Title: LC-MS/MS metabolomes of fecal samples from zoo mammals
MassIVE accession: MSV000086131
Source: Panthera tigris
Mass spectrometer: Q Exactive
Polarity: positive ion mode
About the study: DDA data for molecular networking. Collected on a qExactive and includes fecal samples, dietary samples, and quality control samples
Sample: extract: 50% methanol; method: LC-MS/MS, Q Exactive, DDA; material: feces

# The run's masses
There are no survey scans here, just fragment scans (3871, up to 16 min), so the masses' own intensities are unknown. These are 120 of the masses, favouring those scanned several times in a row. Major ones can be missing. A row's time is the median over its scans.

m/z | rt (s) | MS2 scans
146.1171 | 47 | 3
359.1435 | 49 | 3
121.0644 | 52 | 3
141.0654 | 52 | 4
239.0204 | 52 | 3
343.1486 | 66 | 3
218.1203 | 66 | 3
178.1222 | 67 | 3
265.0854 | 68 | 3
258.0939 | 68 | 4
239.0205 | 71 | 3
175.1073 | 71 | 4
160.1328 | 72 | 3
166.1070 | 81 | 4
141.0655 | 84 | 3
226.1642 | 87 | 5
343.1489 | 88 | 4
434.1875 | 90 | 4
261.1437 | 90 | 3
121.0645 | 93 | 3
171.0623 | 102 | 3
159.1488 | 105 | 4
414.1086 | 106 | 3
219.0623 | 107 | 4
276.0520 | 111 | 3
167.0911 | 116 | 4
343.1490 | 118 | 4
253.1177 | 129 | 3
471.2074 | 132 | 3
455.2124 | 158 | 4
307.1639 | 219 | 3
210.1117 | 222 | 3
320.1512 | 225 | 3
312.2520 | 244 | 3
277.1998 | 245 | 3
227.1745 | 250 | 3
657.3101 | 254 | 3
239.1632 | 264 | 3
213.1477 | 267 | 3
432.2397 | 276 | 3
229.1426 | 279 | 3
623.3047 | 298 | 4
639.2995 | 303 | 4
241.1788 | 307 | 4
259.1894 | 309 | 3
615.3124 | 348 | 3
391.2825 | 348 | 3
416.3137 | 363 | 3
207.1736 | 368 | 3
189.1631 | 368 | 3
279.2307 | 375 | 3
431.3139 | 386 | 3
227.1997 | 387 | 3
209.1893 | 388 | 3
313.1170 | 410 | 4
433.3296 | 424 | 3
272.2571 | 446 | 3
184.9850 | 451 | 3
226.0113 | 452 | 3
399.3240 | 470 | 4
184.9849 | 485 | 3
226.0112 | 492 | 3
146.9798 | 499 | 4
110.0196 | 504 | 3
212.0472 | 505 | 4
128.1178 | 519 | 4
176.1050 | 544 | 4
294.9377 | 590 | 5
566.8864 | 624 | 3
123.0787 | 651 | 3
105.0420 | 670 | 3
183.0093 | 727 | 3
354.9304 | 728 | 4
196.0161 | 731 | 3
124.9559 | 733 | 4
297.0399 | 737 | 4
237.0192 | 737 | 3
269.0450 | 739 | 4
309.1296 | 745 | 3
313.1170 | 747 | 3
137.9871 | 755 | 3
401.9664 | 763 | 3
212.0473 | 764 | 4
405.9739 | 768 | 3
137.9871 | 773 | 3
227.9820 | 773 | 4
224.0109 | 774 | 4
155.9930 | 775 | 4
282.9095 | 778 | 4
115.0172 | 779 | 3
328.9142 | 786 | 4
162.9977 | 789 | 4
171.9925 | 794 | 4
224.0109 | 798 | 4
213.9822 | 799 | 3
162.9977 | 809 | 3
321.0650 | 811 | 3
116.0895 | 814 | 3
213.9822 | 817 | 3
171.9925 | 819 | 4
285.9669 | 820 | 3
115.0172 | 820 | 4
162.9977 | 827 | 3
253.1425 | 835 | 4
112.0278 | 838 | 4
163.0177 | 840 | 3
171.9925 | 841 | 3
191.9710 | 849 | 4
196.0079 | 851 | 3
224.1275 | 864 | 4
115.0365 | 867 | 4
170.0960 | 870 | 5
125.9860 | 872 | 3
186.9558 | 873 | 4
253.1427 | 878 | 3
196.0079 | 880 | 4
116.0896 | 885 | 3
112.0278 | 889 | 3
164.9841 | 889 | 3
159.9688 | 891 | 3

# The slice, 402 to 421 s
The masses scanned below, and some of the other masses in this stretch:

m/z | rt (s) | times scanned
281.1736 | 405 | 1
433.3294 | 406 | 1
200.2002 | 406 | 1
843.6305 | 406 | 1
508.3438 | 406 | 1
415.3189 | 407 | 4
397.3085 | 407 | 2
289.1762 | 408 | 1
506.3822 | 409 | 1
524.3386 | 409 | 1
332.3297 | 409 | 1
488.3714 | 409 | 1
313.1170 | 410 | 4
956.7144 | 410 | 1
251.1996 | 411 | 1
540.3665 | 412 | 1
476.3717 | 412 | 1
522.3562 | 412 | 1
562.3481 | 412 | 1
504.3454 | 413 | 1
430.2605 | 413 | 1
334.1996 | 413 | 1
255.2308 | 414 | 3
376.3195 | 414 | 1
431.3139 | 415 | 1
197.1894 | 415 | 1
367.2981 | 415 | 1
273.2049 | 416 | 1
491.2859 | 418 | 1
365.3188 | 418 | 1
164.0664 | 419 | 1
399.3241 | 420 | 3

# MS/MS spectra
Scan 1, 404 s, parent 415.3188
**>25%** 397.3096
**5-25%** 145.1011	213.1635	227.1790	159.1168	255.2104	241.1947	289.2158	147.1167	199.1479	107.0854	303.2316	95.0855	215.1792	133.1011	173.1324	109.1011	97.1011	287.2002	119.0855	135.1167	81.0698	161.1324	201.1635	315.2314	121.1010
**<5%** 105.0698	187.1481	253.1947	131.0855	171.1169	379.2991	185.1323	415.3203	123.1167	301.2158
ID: Ion formula C27H43O3+; adduct and structure open. Likely class: Steroids and steroid derivatives.
Fragment ions: 415.3203: precursor; 397.3096: C27H41O2+ loss of H2O; 315.2314: C21H31O2+ loss of C6H12O; 303.2316: C20H31O2+ loss of C7H12O; 289.2158: C19H29O2+ loss of C8H14O; 287.2002: C19H27O2+ loss of C8H16O; 255.2104: C19H27+ loss of C8H16O3; 253.1947: C19H25+ loss of C8H18O3; 241.1947: C18H25+ loss of C9H18O3; 227.1790: C17H23+ loss of C10H20O3; 215.1792: C16H23+; 213.1635: C16H21+; 201.1635: C15H21+; 199.1479: C15H19+; 187.1481: C14H19+; 173.1324: C13H17+; 161.1324: C12H17+; 159.1168: C12H15+; 147.1167: C11H15+; 145.1011: C11H13+; 135.1167: C10H15+; 133.1011: C10H13+; 131.0855: C10H11+; 121.1010: C9H13+; 119.0855: C9H11+; 109.1011: C8H13+; 107.0854: C8H11+; 105.0698: C8H9+; 97.1011: C7H13+; 95.0855: C7H11+; 81.0698: C6H9+

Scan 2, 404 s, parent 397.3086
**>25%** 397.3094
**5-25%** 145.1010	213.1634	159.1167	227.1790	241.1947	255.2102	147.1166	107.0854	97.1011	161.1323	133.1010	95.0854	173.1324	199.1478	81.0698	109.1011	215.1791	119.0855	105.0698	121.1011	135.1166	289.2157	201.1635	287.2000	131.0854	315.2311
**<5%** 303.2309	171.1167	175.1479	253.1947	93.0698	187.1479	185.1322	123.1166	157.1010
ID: Ion formula C27H41O2+; adduct and structure open. Likely class: Steroids and steroid derivatives.
Fragment ions: 397.3094: precursor; 315.2311: C21H31O2+ loss of C6H10; 303.2309: C20H31O2+ loss of C7H10; 289.2157: C19H29O2+ loss of C8H12; 287.2000: C19H27O2+ loss of C8H14; 255.2102: C19H27+ loss of C8H14O2; 253.1947: C19H25+ loss of C8H16O2; 241.1947: C18H25+ loss of C9H16O2; 227.1790: C17H23+ loss of C10H18O2; 215.1791: C16H23+ loss of C11H18O2; 213.1634: C16H21+ loss of C11H20O2; 201.1635: C15H21+ loss of C12H20O2; 199.1478: C15H19+ loss of C12H22O2; 187.1479: C14H19+; 185.1322: C14H17+; 175.1479: C13H19+; 173.1324: C13H17+; 171.1167: C13H15+; 161.1323: C12H17+; 159.1167: C12H15+; 157.1010: C12H13+; 147.1166: C11H15+; 145.1010: C11H13+; 135.1166: C10H15+; 133.1010: C10H13+; 131.0854: C10H11+; 123.1166: C9H15+; 121.1011: C9H13+; 119.0855: C9H11+; 109.1011: C8H13+; 107.0854: C8H11+; 105.0698: C8H9+; 97.1011: C7H13+; 95.0854: C7H11+; 93.0698: C7H9+; 81.0698: C6H9+

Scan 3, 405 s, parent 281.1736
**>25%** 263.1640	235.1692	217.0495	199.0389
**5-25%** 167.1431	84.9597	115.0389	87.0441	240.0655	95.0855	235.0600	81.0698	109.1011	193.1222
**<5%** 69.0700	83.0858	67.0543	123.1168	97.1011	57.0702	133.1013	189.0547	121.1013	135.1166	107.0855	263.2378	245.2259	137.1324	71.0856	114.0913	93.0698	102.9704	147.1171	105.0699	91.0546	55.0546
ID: Ion formula C16H25O4+; adduct and structure open.
Fragment ions: 263.1640: C16H23O3+ loss of H2O; 235.1692: C15H23O2+ loss of CH2O2; 193.1222: C12H17O2+ loss of C4H8O2; 167.1431: C11H19O+ loss of C5H6O3; 115.0389: C5H7O3+ loss of C11H18O; 109.1011: C8H13+ loss of C8H12O4; 95.0855: C7H11+ loss of C9H14O4; 87.0441: C4H7O2+ loss of C12H18O2; 83.0858: C6H11+ loss of C10H14O4; 81.0698: C6H9+; 69.0700: C5H9+

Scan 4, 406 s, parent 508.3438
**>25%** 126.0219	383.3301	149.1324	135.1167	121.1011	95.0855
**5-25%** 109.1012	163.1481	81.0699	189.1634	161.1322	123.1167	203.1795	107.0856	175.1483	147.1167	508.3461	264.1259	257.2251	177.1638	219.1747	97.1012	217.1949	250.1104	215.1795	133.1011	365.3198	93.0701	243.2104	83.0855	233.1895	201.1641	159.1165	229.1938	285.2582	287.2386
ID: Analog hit: (((7b)-7-hydroxy-24-oxocholan-24-yl)amino)ethanesulfonic acid | CC(CCC(=O)NCCS(=O)(=O)O)C1CCC2C3C(O)CC4CCCCC4(C)C3CCC12C | [M+H-H2O]+ | delta +42.0470 | +C3H6. Ion formula C29H50NO4S+. Treat the relationship as a lead only.
Fragment ions: 508.3461: precursor; 383.3301: C27H43O+ loss of C2H7NO3S; 365.3198: C27H41+; 250.1104: C10H20NO4S+; 243.2104: C18H27+; 233.1895: C16H25O+; 219.1747: C15H23O+; 217.1949: C16H25+; 215.1795: C16H23+; 203.1795: C15H23+; 201.1641: C15H21+; 189.1634: C14H21+; 177.1638: C13H21+; 175.1483: C13H19+; 163.1481: C12H19+; 161.1322: C12H17+; 159.1165: C12H15+; 149.1324: C11H17+; 147.1167: C11H15+; 135.1167: C10H15+; 133.1011: C10H13+; 126.0219: C2H8NO3S+; 123.1167: C9H15+; 121.1011: C9H13+; 109.1012: C8H13+; 107.0856: C8H11+; 97.1012: C7H13+; 95.0855: C7H11+; 93.0701: C7H9+; 83.0855: C6H11+; 81.0699: C6H9+

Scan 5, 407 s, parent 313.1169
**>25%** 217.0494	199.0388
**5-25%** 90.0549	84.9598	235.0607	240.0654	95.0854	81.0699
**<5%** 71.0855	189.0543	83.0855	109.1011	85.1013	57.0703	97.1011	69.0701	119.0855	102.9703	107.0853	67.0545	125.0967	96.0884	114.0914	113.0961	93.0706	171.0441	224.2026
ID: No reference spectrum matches. Tentative formulas, best first: C17H17N2O4+ 0.64. If right, neutral C17H16N2O4, [M+H]+. If C17H17N2O4+: peaks explained: 240.0654 C14H10NO3+, 217.0494 C12H9O4+, 199.0388 C12H7O3+, 95.0854 C7H11+, 90.0549 C3H8NO2+, 81.0699 C6H9+.

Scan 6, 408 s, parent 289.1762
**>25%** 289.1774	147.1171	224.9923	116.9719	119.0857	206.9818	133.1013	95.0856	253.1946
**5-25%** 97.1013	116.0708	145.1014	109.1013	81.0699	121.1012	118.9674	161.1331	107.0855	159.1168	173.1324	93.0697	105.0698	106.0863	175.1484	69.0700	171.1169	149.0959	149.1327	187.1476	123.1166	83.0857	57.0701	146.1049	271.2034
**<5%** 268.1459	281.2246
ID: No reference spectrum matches. Formula: undetermined. Fragments with one fitting formula: 149.1327 C11H17+, 149.0959 C10H13O+, 147.1171 C11H15+, 133.1013 C10H13+, 123.1166 C9H15+, 121.1012 C9H13+, 119.0857 C9H11+, 116.0708 C5H10NO2+, 109.1013 C8H13+, 107.0855 C8H11+, 106.0863 C4H12NO2+, 105.0698 C8H9+, 97.1013 C7H13+, 95.0856 C7H11+, 93.0697 C7H9+, 83.0857 C6H11+, 81.0699 C6H9+, 69.0700 C5H9+, 57.0701 C4H9+.

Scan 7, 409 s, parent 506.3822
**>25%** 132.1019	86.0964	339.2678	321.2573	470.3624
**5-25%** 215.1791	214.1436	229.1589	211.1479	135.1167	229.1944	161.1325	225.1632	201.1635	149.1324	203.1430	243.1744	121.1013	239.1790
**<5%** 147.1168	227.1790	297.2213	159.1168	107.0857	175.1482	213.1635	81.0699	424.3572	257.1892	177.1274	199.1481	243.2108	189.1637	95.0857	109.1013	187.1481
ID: Ion C30H52NO5+, likely [M+H]+ of C30H51NO5; structure open. Likely class: Steroids and steroid derivatives.
Ranked candidates for C30H51NO5 [M+H]+: leucinodeoxycholic acid, CC(C)CC(NC(=O)CCC(C)C1CCC2C3CCC4CC(O)CCC4(C)C3CC(O)C12C)C(=O)O (0.49); Ile-DCA, CCC(C)C(NC(=O)CCC(C)C1CCC2C3CCC4CC(O)CCC4(C)C3CC(O)C12C)C(=O)O (0.11); Leucine conjugated chenodeoxycholic acid, CC(C)CC(NC(=O)CCC(C)C1CCC2C3C(O)CC4CC(O)CCC4(C)C3CCC12C)C(=O)O (0.03); not listed (0.37)
Fragment ions: 470.3624: C30H48NO3+ loss of 2 H2O; 243.1744: C17H23O+; 239.1790: C18H23+; 229.1944: C17H25+; 229.1589: C16H21O+; 227.1790: C17H23+; 225.1632: C17H21+; 215.1791: C16H23+; 214.1436: C11H20NO3+; 213.1635: C16H21+; 211.1479: C16H19+; 203.1430: C14H19O+; 201.1635: C15H21+; 175.1482: C13H19+; 161.1325: C12H17+; 159.1168: C12H15+; 149.1324: C11H17+; 147.1168: C11H15+; 135.1167: C10H15+; 132.1019: C6H14NO2+; 121.1013: C9H13+; 107.0857: C8H11+; 86.0964: C5H12N+

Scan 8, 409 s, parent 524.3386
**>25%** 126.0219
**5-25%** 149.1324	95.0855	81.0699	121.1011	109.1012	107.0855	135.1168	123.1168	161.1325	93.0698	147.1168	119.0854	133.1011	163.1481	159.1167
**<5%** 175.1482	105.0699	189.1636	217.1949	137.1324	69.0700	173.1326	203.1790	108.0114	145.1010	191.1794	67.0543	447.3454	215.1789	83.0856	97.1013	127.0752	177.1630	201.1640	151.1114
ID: Ion formula C29H50NO5S+; adduct and structure open. Likely class: Steroids and steroid derivatives.
Fragment ions: 175.1482: C13H19+; 163.1481: C12H19+; 161.1325: C12H17+; 159.1167: C12H15+; 149.1324: C11H17+; 147.1168: C11H15+; 135.1168: C10H15+; 133.1011: C10H13+; 126.0219: C2H8NO3S+; 123.1168: C9H15+; 121.1011: C9H13+; 119.0854: C9H11+; 109.1012: C8H13+; 107.0855: C8H11+; 105.0699: C8H9+; 95.0855: C7H11+; 93.0698: C7H9+; 81.0699: C6H9+

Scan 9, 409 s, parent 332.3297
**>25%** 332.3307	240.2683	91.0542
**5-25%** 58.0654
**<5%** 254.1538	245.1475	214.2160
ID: [M]+ of C23H42N: Benzyl-dimethyl-tetradecylammonium, CCCCCCCCCCCCCC[N+](C)(C)Cc1ccccc1, or an isomer much like it.
Fragment ions: 332.3307: precursor; 240.2683: C16H34N+ loss of C7H8; 91.0542: C7H7+; 58.0654: C3H8N+

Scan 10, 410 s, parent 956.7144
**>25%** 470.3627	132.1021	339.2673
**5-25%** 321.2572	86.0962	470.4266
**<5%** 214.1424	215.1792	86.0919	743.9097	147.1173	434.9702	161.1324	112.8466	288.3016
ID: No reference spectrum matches. Formula: undetermined. Fragments with one fitting formula: 132.1021 C6H14NO2+, 86.0962 C5H12N+. Commonly read as 86.0962 (leucine or isoleucine immonium), though other structures fit.

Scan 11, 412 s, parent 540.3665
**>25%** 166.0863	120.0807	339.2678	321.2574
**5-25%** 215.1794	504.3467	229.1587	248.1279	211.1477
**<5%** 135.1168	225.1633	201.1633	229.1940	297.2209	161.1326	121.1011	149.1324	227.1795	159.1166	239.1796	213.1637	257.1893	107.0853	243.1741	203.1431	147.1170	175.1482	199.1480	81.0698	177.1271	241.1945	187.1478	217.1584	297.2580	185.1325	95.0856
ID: [M+H]+ of Phe-DCA (C33H49NO5); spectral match. CC(CCC(=O)NC(Cc1ccccc1)C(=O)O)C1CCC2C3CCC4CC(O)CCC4(C)C3CC(O)C12C The spectrum does not separate it from Phe-HDCA (CC(CCC(=O)NC(Cc1ccccc1)C(=O)O)C1CCC2C3CC(O)C4CC(O)CCC4(C)C3CCC12C).
Fragment ions: 504.3467: C33H46NO3+ loss of 2 H2O; 339.2678: C24H35O+; 321.2574: C24H33+; 297.2209: C21H29O+; 257.1893: C18H25O+; 248.1279: C14H18NO3+; 243.1741: C17H23O+; 241.1945: C18H25+; 239.1796: C18H23+; 229.1587: C16H21O+; 227.1795: C17H23+; 225.1633: C17H21+; 217.1584: C15H21O+; 215.1794: C16H23+; 213.1637: C16H21+; 211.1477: C16H19+; 203.1431: C14H19O+; 201.1633: C15H21+; 199.1480: C15H19+; 187.1478: C14H19+; 185.1325: C14H17+; 177.1271: C12H17O+; 175.1482: C13H19+; 166.0863: C9H12NO2+; 161.1326: C12H17+; 159.1166: C12H15+; 149.1324: C11H17+; 147.1170: C11H15+; 135.1168: C10H15+; 121.1011: C9H13+; 120.0807: C8H10N+; 107.0853: C8H11+; 95.0856: C7H11+; 81.0698: C6H9+

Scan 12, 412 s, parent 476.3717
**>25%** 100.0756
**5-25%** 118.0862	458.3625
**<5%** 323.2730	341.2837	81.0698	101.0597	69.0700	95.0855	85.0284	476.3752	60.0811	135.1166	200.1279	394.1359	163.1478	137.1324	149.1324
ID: Ion formula C29H50NO4+; adduct and structure open.
Fragment ions: 476.3752: precursor; 458.3625: C29H48NO3+ loss of H2O; 341.2837: C24H37O+ loss of C5H13NO3; 118.0862: C5H12NO2+; 100.0756: C5H10NO+

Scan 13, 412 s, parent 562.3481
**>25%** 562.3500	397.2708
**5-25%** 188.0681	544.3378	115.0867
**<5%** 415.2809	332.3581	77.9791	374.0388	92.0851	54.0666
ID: Elutes with scan 11, and together they fit one molecule, C33H49NO5, as [M+H]+ there and [M+Na]+ here. [M+Na]+ of C33H49NO5: Phe-DCA, CC(CCC(=O)NC(Cc1ccccc1)C(=O)O)C1CCC2C3CCC4CC(O)CCC4(C)C3CC(O)C12C, or an isomer much like it. Likely class: Steroids and steroid derivatives.
Ranked candidates for C33H49NO5 [M+Na]+: Phe-DCA, CC(CCC(=O)NC(Cc1ccccc1)C(=O)O)C1CCC2C3CCC4CC(O)CCC4(C)C3CC(O)C12C (0.47); Phenylalanine conjugated chenodeoxycholic acid, CC(CCC(=O)NC(Cc1ccccc1)C(=O)O)C1CCC2C3C(O)CC4CC(O)CCC4(C)C3CCC12C (0.06); CC(CCC(=O)NC(Cc1ccccc1)C(=O)O)C1CCC2C3C(O)CC4CCCCC4(C)C3CC(O)C12C (in silico) (0.04); not listed (0.43)
Fragment ions: 562.3500: precursor; 544.3378: C33H47NNaO4+ loss of H2O; 415.2809: C24H40NaO4+ loss of C9H9NO; 397.2708: C24H38NaO3+ loss of C9H11NO2; 188.0681: C9H11NNaO2+

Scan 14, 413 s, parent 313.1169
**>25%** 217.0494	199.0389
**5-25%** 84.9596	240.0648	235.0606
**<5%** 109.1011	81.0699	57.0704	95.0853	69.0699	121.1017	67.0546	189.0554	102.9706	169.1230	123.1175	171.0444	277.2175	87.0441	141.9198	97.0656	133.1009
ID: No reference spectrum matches. Tentative formulas, best first: C17H17N2O4+ 0.75. If right, neutral C17H16N2O4, [M+H]+. If C17H17N2O4+: assigned ions: 240.0648 C14H10NO3+, 217.0494 C12H9O4+, 199.0389 C12H7O3+, 81.0699 C6H9+.

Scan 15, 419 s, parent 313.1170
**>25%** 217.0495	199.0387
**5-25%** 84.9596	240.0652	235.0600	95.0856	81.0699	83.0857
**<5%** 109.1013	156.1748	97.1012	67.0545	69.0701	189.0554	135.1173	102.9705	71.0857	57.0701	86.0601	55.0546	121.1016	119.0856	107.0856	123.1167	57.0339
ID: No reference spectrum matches. Tentative formulas, best first: C17H17N2O4+ 0.63. If right, neutral C17H16N2O4, [M+H]+. If C17H17N2O4+: fragments: 240.0652 C14H10NO3+, 217.0495 C12H9O4+, 199.0387 C12H7O3+, 95.0856 C7H11+, 83.0857 C6H11+, 81.0699 C6H9+.

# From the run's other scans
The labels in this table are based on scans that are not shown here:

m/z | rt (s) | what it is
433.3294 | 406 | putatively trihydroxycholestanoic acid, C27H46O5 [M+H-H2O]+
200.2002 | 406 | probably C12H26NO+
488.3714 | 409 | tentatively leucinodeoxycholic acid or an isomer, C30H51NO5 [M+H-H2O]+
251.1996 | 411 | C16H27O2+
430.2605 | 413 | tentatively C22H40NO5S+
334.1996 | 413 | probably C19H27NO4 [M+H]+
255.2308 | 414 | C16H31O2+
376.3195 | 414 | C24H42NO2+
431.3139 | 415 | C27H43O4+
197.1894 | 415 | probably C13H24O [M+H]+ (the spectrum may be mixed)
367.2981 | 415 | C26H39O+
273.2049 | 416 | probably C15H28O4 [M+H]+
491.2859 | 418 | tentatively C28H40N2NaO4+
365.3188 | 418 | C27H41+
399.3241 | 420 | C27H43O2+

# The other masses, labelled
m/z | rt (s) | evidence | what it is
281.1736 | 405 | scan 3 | C16H25O4+
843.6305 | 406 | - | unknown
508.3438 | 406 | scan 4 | C29H50NO4S+
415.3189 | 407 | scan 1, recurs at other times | C27H43O3+ (perhaps background, or a peak's tail)
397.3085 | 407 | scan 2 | C27H41O2+
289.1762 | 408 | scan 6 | unknown
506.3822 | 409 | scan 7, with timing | probably [M+H]+ of the molecule that gives 488.3714 (tentatively leucinodeoxycholic acid or an isomer)
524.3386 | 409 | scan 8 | C29H50NO5S+
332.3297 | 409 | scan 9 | Benzyl-dimethyl-tetradecylammonium or an isomer, C23H42N [M]+, usually a lab contaminant
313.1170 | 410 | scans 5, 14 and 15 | unknown
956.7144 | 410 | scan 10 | unknown
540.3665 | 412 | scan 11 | putatively Phe-DCA or an isomer, C33H49NO5 [M+H]+
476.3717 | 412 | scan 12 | C29H50NO4+
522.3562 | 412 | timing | probably [M+H-H2O]+ of the molecule that gives 540.3665 (putatively Phe-DCA or an isomer)
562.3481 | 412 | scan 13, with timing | probably [M+Na]+ of the molecule that gives 540.3665 (putatively Phe-DCA or an isomer)
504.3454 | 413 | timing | probably [M+H-2H2O]+ of the molecule that gives 540.3665 (putatively Phe-DCA or an isomer)
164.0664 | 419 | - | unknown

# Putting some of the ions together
- At 409 s, 2 masses probably come from one molecule, tentatively leucinodeoxycholic acid or an isomer (C30H51NO5): 488.3714 [M+H-H2O]+ and 506.3822 [M+H]+.
- At 412 s, 4 masses probably come from one molecule, putatively Phe-DCA or an isomer (C33H49NO5): 540.3665 [M+H]+, 562.3481 [M+Na]+, 522.3562 [M+H-H2O]+ and 504.3454 [M+H-2H2O]+.